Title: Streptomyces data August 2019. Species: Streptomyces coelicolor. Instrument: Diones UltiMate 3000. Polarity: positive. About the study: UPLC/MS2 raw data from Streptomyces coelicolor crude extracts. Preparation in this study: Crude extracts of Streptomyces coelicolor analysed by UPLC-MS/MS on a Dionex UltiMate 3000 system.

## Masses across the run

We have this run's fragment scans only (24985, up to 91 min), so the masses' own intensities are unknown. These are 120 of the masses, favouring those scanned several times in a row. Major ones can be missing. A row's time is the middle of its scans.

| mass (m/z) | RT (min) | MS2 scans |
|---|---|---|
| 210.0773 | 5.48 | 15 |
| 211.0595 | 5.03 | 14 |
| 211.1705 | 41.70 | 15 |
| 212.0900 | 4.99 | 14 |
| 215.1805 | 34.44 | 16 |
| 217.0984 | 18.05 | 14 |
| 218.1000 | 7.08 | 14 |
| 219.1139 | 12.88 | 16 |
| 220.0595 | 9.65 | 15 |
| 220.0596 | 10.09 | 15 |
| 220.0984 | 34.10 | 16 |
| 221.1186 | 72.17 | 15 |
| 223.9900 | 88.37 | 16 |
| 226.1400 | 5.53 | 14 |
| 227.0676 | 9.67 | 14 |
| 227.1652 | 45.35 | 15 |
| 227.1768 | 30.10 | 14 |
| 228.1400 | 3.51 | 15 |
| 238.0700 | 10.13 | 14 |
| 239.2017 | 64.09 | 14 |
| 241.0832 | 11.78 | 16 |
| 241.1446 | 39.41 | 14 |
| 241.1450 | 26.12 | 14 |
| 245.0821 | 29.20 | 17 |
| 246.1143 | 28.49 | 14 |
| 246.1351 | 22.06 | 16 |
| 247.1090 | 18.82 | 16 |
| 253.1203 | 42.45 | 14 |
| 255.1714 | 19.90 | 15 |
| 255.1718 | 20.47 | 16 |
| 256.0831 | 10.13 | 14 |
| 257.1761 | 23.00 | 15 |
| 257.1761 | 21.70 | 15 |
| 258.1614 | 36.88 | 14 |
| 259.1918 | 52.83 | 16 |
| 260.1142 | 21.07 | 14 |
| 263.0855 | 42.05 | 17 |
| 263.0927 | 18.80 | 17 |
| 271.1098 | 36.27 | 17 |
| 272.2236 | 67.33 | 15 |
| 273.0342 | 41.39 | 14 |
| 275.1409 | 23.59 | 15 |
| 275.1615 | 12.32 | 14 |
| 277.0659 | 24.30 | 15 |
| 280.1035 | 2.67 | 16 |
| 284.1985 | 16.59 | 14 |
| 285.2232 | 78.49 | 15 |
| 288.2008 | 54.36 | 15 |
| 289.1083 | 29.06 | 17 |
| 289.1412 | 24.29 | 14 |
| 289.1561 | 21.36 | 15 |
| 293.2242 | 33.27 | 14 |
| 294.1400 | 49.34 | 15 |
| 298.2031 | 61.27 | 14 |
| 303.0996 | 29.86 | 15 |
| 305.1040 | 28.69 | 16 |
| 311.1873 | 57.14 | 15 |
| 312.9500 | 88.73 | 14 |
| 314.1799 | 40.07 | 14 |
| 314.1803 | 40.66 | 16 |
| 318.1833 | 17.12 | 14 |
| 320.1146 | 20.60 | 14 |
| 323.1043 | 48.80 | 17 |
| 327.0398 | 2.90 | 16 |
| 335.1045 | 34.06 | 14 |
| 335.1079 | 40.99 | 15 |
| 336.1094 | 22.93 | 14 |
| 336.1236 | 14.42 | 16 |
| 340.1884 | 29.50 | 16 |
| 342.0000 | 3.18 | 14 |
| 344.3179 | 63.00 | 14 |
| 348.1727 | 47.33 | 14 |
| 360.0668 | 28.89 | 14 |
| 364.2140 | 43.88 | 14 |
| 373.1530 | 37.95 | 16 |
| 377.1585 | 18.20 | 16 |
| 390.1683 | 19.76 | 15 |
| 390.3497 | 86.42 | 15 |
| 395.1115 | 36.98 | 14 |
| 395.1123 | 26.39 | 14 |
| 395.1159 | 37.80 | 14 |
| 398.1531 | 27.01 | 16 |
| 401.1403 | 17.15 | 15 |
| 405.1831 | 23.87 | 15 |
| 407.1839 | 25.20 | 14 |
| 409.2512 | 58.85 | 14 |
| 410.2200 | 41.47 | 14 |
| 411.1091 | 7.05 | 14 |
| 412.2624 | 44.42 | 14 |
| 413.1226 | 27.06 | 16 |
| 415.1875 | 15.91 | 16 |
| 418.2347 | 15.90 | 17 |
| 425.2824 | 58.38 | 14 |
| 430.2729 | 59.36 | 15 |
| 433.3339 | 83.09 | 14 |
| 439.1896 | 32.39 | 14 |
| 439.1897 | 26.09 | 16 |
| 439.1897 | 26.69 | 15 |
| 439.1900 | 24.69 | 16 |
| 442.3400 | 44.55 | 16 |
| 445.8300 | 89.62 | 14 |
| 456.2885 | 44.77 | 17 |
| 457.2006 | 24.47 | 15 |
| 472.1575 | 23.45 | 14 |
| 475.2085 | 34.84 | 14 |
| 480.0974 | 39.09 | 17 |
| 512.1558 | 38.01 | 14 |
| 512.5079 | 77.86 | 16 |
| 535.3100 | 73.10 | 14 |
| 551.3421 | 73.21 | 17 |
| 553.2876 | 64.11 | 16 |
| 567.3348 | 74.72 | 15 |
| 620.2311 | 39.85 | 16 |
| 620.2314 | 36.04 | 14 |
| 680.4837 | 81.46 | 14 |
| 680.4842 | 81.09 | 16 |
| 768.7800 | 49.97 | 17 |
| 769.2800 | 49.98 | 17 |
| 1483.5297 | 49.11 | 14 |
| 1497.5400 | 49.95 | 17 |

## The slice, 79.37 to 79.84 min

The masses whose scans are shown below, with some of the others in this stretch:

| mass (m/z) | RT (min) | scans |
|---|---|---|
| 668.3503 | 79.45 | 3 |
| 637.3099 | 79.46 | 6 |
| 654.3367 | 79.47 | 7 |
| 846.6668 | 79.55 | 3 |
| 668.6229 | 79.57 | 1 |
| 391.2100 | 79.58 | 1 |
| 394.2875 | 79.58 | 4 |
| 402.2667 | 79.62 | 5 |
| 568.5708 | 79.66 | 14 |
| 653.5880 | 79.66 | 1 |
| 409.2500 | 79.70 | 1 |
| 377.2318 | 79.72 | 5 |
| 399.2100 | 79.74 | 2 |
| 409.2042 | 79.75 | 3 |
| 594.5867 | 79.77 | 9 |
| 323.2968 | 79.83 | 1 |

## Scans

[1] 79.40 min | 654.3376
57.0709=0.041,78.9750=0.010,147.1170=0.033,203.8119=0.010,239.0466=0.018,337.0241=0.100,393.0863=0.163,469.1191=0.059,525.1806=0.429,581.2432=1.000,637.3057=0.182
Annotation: [M+NH4]+ of C33H50O8P2; best candidate, uncertain: CC(C)(C)c1ccc(OP2(=O)OCC3(CO2)COP(=O)(Oc2ccc(C(C)(C)C)cc2C(C)(C)C)OC3)c(C(C)(C)C)c1. Class: Organic phosphoric acids and derivatives.
Annotated peaks: 57.0709 = C4H9+ | 337.0241 = C11H15O8P2+ | 393.0863 = C15H23O8P2+ | 469.1191 = C21H27O8P2+ | 525.1806 = C25H35O8P2+ | 581.2432 = C29H43O8P2+ (loss of C4H11N) | 637.3057 = C33H51O8P2+ (loss of NH3)
Possible structures for C33H50O8P2 [M+NH4]+ (probability): CC(C)(C)c1ccc(OP2(=O)OCC3(CO2)COP(=O)(Oc2ccc(C(C)(C)C)cc2C(C)(C)C)OC3)c(C(C)(C)C)c1, p=0.66 | other, p=0.34

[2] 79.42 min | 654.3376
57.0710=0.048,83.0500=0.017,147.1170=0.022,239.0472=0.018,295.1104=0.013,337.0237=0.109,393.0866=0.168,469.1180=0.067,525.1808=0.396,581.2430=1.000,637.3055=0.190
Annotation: [M+NH4]+ of C33H50O8P2; best candidate, uncertain: CC(C)(C)c1ccc(OP2(=O)OCC3(CO2)COP(=O)(Oc2ccc(C(C)(C)C)cc2C(C)(C)C)OC3)c(C(C)(C)C)c1. Class: Organic phosphoric acids and derivatives.
Annotated peaks: 57.0710 = C4H9+ | 337.0237 = C11H15O8P2+ | 393.0866 = C15H23O8P2+ | 469.1180 = C21H27O8P2+ | 525.1808 = C25H35O8P2+ | 581.2430 = C29H43O8P2+ (loss of C4H11N) | 637.3055 = C33H51O8P2+ (loss of NH3)
Possible structures for C33H50O8P2 [M+NH4]+ (probability): CC(C)(C)c1ccc(OP2(=O)OCC3(CO2)COP(=O)(Oc2ccc(C(C)(C)C)cc2C(C)(C)C)OC3)c(C(C)(C)C)c1, p=0.66 | other, p=0.34

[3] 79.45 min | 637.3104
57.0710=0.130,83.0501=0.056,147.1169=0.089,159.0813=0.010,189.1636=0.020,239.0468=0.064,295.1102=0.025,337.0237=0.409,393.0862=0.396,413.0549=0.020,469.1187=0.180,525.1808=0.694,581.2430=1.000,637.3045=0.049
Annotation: Elutes with scan 1, and together they fit one molecule, C33H50O8P2, as [M+NH4]+ there and [M+H]+ here. [M+H]+ of C33H50O8P2; best candidate, uncertain: CC(C)(C)c1ccc(OP2(=O)OCC3(CO2)COP(=O)(Oc2ccc(C(C)(C)C)cc2C(C)(C)C)OC3)c(C(C)(C)C)c1. Class: Organic phosphoric acids and derivatives.
Annotated peaks: 57.0710 = C4H9+ | 83.0501 = C5H7O+ | 147.1169 = C11H15+ | 239.0468 = C11H12O4P+ | 337.0237 = C11H15O8P2+ | 393.0862 = C15H23O8P2+ | 469.1187 = C21H27O8P2+ | 525.1808 = C25H35O8P2+ | 581.2430 = C29H43O8P2+ (loss of C4H8) | 637.3045 = C33H51O8P2+ (precursor)
Possible structures for C33H50O8P2 [M+H]+ (probability): CC(C)(C)c1ccc(OP2(=O)OCC3(CO2)COP(=O)(Oc2ccc(C(C)(C)C)cc2C(C)(C)C)OC3)c(C(C)(C)C)c1, p=0.65 | other, p=0.35

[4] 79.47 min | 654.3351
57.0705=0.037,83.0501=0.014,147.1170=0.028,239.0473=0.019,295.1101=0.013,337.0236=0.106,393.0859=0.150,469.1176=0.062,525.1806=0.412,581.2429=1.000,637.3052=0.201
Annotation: [M+NH4]+ of C33H50O8P2; best candidate, uncertain: CC(C)(C)c1ccc(OP2(=O)OCC3(CO2)COP(=O)(Oc2ccc(C(C)(C)C)cc2C(C)(C)C)OC3)c(C(C)(C)C)c1. Class: Organic phosphoric acids and derivatives.
Annotated peaks: 337.0236 = C11H15O8P2+ | 393.0859 = C15H23O8P2+ | 469.1176 = C21H27O8P2+ | 525.1806 = C25H35O8P2+ | 581.2429 = C29H43O8P2+ (loss of C4H11N) | 637.3052 = C33H51O8P2+ (loss of NH3)
Possible structures for C33H50O8P2 [M+NH4]+ (probability): CC(C)(C)c1ccc(OP2(=O)OCC3(CO2)COP(=O)(Oc2ccc(C(C)(C)C)cc2C(C)(C)C)OC3)c(C(C)(C)C)c1, p=0.66 | other, p=0.34

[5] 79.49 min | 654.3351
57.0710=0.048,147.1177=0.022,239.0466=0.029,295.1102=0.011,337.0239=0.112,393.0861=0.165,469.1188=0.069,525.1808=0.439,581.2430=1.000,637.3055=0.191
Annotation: [M+NH4]+ of C33H50O8P2; best candidate, uncertain: CC(C)(C)c1ccc(OP2(=O)OCC3(CO2)COP(=O)(Oc2ccc(C(C)(C)C)cc2C(C)(C)C)OC3)c(C(C)(C)C)c1. Class: Organic phosphoric acids and derivatives.
Annotated peaks: 57.0710 = C4H9+ | 337.0239 = C11H15O8P2+ | 393.0861 = C15H23O8P2+ | 469.1188 = C21H27O8P2+ | 525.1808 = C25H35O8P2+ | 581.2430 = C29H43O8P2+ (loss of C4H11N) | 637.3055 = C33H51O8P2+ (loss of NH3)
Possible structures for C33H50O8P2 [M+NH4]+ (probability): CC(C)(C)c1ccc(OP2(=O)OCC3(CO2)COP(=O)(Oc2ccc(C(C)(C)C)cc2C(C)(C)C)OC3)c(C(C)(C)C)c1, p=0.66 | other, p=0.34

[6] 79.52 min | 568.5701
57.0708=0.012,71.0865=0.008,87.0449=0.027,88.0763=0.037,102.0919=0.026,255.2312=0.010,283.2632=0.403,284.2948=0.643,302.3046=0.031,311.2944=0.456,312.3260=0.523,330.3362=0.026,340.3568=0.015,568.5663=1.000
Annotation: Composition C36H74NO3+; not identified further. Class: Fatty Acyls.
Annotated peaks: 87.0449 = C4H7O2+ | 283.2632 = C18H35O2+ | 284.2948 = C18H38NO+ | 302.3046 = C18H40NO2+ | 311.2944 = C20H39O2+ | 312.3260 = C20H42NO+ | 330.3362 = C20H44NO2+ | 568.5663 = C36H74NO3+ (precursor)

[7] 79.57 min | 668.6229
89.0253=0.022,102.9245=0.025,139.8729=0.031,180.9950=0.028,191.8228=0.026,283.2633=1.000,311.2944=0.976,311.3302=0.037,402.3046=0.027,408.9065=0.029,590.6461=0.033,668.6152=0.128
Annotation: Composition C41H82NO5+; not identified further.
Annotated peaks: 283.2633 = C18H35O2+ | 311.2944 = C20H39O2+ | 668.6152 = C41H82NO5+ (precursor)

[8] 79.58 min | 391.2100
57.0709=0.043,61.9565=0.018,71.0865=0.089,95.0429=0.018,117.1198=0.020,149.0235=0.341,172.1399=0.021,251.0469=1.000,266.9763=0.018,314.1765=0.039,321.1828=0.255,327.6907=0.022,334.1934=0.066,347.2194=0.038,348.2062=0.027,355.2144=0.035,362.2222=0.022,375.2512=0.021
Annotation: Ion formula probably C17H31N2O8+. The call may need more than this one scan.

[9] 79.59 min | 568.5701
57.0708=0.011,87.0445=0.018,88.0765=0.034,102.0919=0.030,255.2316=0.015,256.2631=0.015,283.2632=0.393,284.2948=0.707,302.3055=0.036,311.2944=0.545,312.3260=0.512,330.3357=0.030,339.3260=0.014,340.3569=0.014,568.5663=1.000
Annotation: Composition C36H74NO3+; not identified further. Class: Fatty Acyls.
Annotated peaks: 283.2632 = C18H35O2+ | 284.2948 = C18H38NO+ | 302.3055 = C18H40NO2+ | 311.2944 = C20H39O2+ | 312.3260 = C20H42NO+ | 330.3357 = C20H44NO2+ | 568.5663 = C36H74NO3+ (precursor)

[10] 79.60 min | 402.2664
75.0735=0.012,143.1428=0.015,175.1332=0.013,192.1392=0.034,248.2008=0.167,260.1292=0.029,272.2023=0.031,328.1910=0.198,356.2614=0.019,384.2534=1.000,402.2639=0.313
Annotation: Likely formula C24H35NO4 ([M+H]+, ion C24H36NO4+).
Annotated peaks: 248.2008 = C16H26NO+ | 328.1910 = C20H26NO3+ (loss of C4H10O) | 384.2534 = C24H34NO3+ (loss of H2O) | 402.2639 = C24H36NO4+ (precursor)

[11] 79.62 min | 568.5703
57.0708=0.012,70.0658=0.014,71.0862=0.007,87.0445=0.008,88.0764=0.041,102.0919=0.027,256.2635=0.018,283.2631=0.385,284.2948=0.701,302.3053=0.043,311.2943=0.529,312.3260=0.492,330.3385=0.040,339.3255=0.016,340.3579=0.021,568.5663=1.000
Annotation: Composition C36H74NO3+; not identified further. Class: Fatty Acyls.
Annotated peaks: 283.2631 = C18H35O2+ | 284.2948 = C18H38NO+ | 302.3053 = C18H40NO2+ | 311.2943 = C20H39O2+ | 312.3260 = C20H42NO+ | 330.3385 = C20H44NO2+ | 568.5663 = C36H74NO3+ (precursor)

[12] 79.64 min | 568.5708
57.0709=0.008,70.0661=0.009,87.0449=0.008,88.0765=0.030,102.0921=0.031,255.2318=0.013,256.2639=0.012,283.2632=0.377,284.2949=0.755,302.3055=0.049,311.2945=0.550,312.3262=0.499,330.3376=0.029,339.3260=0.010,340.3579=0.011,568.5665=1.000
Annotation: Composition C36H74NO3+; not identified further. Class: Fatty Acyls.
Annotated peaks: 283.2632 = C18H35O2+ | 284.2949 = C18H38NO+ | 302.3055 = C18H40NO2+ | 311.2945 = C20H39O2+ | 312.3262 = C20H42NO+ | 568.5665 = C36H74NO3+ (precursor)

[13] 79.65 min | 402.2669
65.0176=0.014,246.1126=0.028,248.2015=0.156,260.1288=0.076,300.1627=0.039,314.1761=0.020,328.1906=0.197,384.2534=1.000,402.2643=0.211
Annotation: Ion formula probably C24H36NO4+.
Annotated peaks: 248.2015 = C16H26NO+ | 260.1288 = C15H18NO3+ | 328.1906 = C20H26NO3+ (loss of C4H10O) | 384.2534 = C24H34NO3+ (loss of H2O) | 402.2643 = C24H36NO4+ (precursor)
Possible structures for C24H35NO4 [M+H]+ (probability): Aspochalasin D, CC1=CC2C=C(C)C(C)C3C(CC(C)C)N=C(O)C23C(=O)C=CC(O)C(O)CC1, p=0.27 | other, p=0.73

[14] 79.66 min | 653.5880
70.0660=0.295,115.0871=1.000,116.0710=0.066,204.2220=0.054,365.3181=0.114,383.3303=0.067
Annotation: Likely formula C39H76N2O5 ([M+H]+, ion C39H77N2O5+). Class: Carboxylic acids and derivatives.
Annotated peaks: 70.0660 = C4H8N+ | 115.0871 = C5H11N2O+ | 116.0710 = C5H10NO2+ | 365.3181 = C22H41N2O2+
Possible structures for C39H76N2O5 [M+H]+ (probability): CCCCCCCCCCCCCCCCC(=O)OC(CCCCCCCC)CCCCCCCC(=O)NC(CCCN)C(=O)O, p=0.10 | CC(C)CCCCCCCCCCCCCC(=O)OC(CCCCCCCCCCCC(C)C)CC(=O)NC(CCCN)C(=O)O (in silico), p=0.06 | CCCCCCCCCCCCCCCCC(=O)OC(CCCCCCCCCCCCCC)CC(=O)NC(CCCN)C(=O)O, p=0.05 | other, p=0.79

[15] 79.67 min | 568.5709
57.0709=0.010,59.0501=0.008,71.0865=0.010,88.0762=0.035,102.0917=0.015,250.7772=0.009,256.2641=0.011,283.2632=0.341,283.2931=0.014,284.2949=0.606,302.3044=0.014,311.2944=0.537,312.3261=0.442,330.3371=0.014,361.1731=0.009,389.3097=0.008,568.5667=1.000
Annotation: Composition C36H74NO3+; not identified further. Class: Fatty Acyls.
Annotated peaks: 283.2632 = C18H35O2+ | 284.2949 = C18H38NO+ | 311.2944 = C20H39O2+ | 312.3261 = C20H42NO+ | 568.5667 = C36H74NO3+ (precursor)

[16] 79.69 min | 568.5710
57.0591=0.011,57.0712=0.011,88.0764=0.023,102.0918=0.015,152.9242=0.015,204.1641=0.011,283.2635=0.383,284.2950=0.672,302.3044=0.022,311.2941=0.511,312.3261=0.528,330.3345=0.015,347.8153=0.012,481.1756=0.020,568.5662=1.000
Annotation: Composition C36H74NO3+; not identified further. Class: Fatty Acyls.
Annotated peaks: 283.2635 = C18H35O2+ | 284.2950 = C18H38NO+ | 311.2941 = C20H39O2+ | 312.3261 = C20H42NO+ | 568.5662 = C36H74NO3+ (precursor)

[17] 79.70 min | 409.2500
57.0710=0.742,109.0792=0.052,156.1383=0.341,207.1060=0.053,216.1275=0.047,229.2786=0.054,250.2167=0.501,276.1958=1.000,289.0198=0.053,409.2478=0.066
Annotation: Formula candidates: C25H33N2O3+ 0.67. The first would be C25H32N2O3 as [M+H]+. If C25H33N2O3+: assigned ions: 276.1958 C17H26NO2+, 250.2167 C16H28NO+, 156.1383 C9H18NO+, 57.0710 C4H9+.

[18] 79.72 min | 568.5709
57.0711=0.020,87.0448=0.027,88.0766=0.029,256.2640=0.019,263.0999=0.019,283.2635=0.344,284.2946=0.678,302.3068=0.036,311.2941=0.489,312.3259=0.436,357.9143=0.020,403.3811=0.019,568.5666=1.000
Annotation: Composition C36H74NO3+; not identified further. Class: Fatty Acyls.
Annotated peaks: 283.2635 = C18H35O2+ | 284.2946 = C18H38NO+ | 302.3068 = C18H40NO2+ | 311.2941 = C20H39O2+ | 312.3259 = C20H42NO+ | 568.5666 = C36H74NO3+ (precursor)

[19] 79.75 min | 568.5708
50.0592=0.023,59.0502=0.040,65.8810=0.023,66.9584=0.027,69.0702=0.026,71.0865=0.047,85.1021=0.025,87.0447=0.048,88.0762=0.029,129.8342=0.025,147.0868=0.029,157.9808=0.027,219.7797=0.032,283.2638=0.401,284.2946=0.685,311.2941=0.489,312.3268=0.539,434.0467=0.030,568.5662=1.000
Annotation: Composition C36H74NO3+; not identified further.
Annotated peaks: 59.0502 = C3H7O+ | 71.0865 = C5H11+ | 87.0447 = C4H7O2+ | 283.2638 = C18H35O2+ | 284.2946 = C18H38NO+ | 311.2941 = C20H39O2+ | 312.3268 = C20H42NO+ | 568.5662 = C36H74NO3+ (precursor)

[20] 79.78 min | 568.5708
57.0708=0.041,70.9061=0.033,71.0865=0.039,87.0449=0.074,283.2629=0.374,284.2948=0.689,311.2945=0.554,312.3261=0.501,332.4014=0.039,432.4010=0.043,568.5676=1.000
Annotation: Composition C36H74NO3+; not identified further. Class: Fatty Acyls.
Annotated peaks: 57.0708 = C4H9+ | 71.0865 = C5H11+ | 87.0449 = C4H7O2+ | 283.2629 = C18H35O2+ | 284.2948 = C18H38NO+ | 311.2945 = C20H39O2+ | 312.3261 = C20H42NO+ | 568.5676 = C36H74NO3+ (precursor)

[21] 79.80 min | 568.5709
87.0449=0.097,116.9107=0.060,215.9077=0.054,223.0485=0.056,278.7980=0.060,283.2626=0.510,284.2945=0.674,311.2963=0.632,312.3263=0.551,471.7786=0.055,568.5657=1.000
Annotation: Composition C36H74NO3+; not identified further.
Annotated peaks: 87.0449 = C4H7O2+ | 283.2626 = C18H35O2+ | 284.2945 = C18H38NO+ | 311.2963 = C20H39O2+ | 312.3263 = C20H42NO+ | 568.5657 = C36H74NO3+ (precursor)

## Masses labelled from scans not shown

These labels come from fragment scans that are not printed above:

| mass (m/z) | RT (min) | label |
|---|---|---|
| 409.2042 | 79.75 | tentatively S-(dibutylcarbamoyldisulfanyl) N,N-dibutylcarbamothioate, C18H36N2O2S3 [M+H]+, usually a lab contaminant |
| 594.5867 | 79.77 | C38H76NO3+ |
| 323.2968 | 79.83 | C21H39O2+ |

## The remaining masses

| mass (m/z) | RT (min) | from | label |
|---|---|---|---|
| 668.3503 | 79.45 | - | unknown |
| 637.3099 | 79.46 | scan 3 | tentatively CC(C)(C)c1ccc(OP2(=O)OCC3(CO2)COP(=O)(Oc2ccc(C(C)(C)C)cc2C(C)(C)C)OC3)c(C(C)(C)C)c1, C33H50O8P2 [M+H]+, usually a lab contaminant |
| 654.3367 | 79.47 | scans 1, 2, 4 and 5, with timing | probably [M+NH4]+ of the molecule that gives 637.3099 (C33H50O8P2), usually a lab contaminant |
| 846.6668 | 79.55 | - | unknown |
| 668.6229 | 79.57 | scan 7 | C41H82NO5+ |
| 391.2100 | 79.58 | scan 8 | tentatively C17H31N2O8+ |
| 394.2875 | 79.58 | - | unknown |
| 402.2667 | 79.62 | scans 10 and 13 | probably C24H35NO4 [M+H]+ |
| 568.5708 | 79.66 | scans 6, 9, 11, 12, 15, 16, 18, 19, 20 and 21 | C36H74NO3+ |
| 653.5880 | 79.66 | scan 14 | probably C39H76N2O5 [M+H]+ |
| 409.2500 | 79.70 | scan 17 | unknown |
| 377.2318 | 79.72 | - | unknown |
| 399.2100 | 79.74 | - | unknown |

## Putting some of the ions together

- At 79.46 min, 2 masses probably come from one molecule, tentatively CC(C)(C)c1ccc(OP2(=O)OCC3(CO2)COP(=O)(Oc2ccc(C(C)(C)C)cc2C(C)(C)C)OC3)c(C(C)(C)C)c1 (C33H50O8P2), usually a lab contaminant: 637.3099 [M+H]+ and 654.3367 [M+NH4]+.